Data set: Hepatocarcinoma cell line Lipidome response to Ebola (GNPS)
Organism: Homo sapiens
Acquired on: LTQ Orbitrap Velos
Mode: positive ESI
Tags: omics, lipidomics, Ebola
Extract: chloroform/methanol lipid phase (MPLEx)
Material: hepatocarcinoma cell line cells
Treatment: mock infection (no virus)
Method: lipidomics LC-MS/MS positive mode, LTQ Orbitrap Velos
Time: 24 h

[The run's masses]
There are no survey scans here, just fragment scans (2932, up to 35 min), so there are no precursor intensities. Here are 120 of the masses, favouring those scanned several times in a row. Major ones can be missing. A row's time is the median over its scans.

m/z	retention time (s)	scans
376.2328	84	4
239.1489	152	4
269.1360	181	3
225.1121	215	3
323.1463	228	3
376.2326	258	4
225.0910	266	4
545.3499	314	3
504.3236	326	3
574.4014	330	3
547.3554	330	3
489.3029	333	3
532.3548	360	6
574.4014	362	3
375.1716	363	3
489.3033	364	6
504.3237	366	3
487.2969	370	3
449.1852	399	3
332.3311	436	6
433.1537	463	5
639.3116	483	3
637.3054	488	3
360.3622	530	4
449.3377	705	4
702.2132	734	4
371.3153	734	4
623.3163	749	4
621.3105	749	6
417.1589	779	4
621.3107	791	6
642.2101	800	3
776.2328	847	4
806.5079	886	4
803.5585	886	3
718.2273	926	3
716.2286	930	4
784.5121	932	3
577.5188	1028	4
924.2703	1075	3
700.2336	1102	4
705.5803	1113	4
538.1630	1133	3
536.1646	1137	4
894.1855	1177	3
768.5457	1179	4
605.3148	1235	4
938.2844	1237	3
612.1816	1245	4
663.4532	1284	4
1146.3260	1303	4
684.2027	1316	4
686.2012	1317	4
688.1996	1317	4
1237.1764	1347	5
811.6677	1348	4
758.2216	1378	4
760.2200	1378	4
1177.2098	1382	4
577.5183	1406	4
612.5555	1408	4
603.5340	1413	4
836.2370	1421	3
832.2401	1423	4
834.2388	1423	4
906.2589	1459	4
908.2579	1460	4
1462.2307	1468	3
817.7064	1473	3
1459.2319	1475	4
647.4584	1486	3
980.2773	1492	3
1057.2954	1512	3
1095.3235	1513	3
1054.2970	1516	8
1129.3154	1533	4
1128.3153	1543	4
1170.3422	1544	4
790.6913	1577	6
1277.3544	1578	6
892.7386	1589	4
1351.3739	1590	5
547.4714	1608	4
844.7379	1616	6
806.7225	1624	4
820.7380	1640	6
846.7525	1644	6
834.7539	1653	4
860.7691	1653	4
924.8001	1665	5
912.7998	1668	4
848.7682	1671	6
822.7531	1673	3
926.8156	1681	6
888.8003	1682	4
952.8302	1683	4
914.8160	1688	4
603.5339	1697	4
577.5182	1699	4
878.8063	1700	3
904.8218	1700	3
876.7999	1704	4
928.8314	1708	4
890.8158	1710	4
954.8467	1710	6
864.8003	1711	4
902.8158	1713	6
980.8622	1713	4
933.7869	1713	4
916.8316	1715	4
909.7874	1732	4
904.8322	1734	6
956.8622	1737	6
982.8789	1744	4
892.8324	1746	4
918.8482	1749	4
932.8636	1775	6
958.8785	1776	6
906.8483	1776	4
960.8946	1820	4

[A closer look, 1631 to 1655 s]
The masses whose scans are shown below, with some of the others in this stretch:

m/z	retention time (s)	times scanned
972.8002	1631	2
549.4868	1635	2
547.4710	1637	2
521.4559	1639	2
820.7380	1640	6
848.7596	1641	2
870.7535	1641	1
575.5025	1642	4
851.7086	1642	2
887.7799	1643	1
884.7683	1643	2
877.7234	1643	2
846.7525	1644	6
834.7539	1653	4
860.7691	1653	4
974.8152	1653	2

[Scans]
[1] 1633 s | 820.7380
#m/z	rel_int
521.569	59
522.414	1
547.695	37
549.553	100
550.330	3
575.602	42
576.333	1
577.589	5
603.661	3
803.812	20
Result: Ion formula probably C51H98NO6+.

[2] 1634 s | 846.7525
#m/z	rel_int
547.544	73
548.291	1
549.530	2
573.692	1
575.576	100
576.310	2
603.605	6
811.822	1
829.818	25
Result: Ion formula probably C53H100NO6+.
Peak formulas, by exact mass: 547.544: C37H71O2+; 575.576: C39H75O2+

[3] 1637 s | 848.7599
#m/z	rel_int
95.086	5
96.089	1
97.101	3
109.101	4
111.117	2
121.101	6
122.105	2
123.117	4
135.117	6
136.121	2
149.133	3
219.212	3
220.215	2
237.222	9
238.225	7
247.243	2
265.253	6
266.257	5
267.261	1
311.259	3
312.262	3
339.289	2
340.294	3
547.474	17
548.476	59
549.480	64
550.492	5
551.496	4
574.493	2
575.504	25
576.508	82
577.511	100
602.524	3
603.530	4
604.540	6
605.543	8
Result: Ion formula probably C53H100NO6+. What was isolated is the M+2 isotope of that ion.

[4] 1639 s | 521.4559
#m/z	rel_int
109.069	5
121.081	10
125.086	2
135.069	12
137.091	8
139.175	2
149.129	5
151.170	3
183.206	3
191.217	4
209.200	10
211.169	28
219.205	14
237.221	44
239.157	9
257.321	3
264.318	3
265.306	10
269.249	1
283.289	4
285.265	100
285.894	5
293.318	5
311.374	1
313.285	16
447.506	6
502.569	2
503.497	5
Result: Ion formula probably C33H61O4+. A better scan would help confirm this.

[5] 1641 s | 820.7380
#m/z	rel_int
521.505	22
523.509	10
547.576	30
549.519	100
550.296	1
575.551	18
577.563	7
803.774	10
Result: Ion formula C51H98NO6+; adduct and structure open. A better scan would help confirm this.

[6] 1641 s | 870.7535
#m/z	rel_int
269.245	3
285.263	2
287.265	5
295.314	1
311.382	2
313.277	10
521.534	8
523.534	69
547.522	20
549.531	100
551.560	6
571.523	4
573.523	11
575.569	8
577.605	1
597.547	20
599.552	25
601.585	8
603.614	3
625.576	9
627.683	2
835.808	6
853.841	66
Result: Ion formula probably C55H100NO6+.

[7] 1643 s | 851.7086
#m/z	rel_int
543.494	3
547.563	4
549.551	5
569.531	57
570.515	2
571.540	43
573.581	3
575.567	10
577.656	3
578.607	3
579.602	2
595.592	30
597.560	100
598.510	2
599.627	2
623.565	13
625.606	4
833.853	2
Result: C53H96NaO6+; most likely C53H96O6 as [M+Na]+. No structure assigned. Likely class: Glycerolipids. A better scan would help confirm this.
Peak formulas, by exact mass: 569.531: C39H69O2+

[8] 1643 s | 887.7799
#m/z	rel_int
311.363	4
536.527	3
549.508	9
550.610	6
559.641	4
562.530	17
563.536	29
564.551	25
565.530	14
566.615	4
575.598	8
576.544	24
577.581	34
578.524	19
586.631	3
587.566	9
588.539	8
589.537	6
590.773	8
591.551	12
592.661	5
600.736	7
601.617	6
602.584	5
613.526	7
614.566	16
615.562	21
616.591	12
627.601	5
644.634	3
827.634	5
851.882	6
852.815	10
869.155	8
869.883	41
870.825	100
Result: Ion formula probably C55H103N2O6+. This ion alone may not settle the call.

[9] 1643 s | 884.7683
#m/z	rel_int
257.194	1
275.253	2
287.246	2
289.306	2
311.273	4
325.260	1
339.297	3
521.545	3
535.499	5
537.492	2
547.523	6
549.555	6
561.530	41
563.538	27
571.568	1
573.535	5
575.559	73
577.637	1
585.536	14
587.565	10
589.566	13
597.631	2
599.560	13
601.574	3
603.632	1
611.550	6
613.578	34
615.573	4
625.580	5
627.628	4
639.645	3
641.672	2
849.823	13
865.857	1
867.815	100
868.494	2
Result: Ion formula probably C56H102NO6+.

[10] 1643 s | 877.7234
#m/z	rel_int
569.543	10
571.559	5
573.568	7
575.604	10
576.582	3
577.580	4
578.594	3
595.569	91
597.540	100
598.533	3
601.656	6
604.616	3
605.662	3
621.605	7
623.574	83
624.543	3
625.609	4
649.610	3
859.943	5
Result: C55H98NaO6+; most likely C55H98O6 as [M+Na]+. No structure assigned. Likely class: Glycerolipids. A better scan would help confirm this.
Peak formulas, by exact mass: 595.569: C38H75O4+; 623.574: C41H76NaO2+

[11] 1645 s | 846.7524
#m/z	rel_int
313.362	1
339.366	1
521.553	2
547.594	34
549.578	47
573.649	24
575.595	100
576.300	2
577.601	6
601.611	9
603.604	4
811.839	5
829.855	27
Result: Comes out with scan 7, and the two masses fit one molecule, C53H96O6, as [M+Na]+ there and [M+NH4]+ here. That would make the ion C53H100NO6+.

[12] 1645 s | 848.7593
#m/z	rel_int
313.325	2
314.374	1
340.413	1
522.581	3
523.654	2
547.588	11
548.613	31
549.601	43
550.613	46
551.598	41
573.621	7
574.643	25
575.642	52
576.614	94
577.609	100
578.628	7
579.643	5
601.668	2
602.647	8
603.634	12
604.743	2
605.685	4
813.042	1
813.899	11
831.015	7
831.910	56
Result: Ion formula C53H100NO6+; adduct and structure open. What was isolated is the M+2 isotope of that ion.

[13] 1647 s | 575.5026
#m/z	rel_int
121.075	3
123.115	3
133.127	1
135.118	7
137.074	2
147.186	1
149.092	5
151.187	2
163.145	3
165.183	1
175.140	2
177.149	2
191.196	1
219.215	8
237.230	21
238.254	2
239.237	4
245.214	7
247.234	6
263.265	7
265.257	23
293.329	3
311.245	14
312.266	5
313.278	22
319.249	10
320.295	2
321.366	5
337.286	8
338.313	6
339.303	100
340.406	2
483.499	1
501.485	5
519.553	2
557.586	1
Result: Ion formula probably C37H67O4+. Much of the strong signal is not assigned to this ion.

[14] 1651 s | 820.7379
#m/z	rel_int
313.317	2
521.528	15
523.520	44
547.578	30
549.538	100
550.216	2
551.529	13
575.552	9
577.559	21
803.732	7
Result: Ion formula probably C51H98NO6+.

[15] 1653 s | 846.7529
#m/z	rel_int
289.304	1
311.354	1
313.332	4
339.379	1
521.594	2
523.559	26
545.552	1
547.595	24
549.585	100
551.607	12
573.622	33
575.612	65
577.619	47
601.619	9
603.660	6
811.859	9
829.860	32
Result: Elutes with scan 7, and together they fit one molecule, C53H96O6, as [M+Na]+ there and [M+NH4]+ here. That would make the ion C53H100NO6+.
Peak formulas, by exact mass: 575.612: C40H79O+

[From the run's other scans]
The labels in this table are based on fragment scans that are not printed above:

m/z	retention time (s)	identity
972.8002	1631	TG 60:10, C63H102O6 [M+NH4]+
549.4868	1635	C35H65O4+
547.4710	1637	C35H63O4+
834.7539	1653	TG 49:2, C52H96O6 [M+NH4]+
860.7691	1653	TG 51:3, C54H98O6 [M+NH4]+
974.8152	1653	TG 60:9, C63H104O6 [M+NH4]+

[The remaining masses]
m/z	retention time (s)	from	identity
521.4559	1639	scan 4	tentatively C33H61O4+
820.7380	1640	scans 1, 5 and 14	tentatively C51H98NO6+
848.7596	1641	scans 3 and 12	perhaps an isotope peak of C53H100NO6+
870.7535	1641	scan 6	tentatively C55H100NO6+
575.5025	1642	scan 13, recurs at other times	tentatively C37H67O4+ (the spectrum may be mixed) (perhaps background, or a peak's tail)
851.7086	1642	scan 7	probably C53H96O6 [M+Na]+
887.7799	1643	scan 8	tentatively C55H103N2O6+
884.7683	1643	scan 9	tentatively C56H102NO6+
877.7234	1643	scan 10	probably C55H98O6 [M+Na]+
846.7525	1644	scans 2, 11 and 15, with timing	probably [M+NH4]+ of the molecule that gives 851.7086 (C53H96O6)

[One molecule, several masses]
- At 1642 s, 2 masses probably come from one molecule, C53H96O6: 851.7086 [M+Na]+ and 846.7525 [M+NH4]+.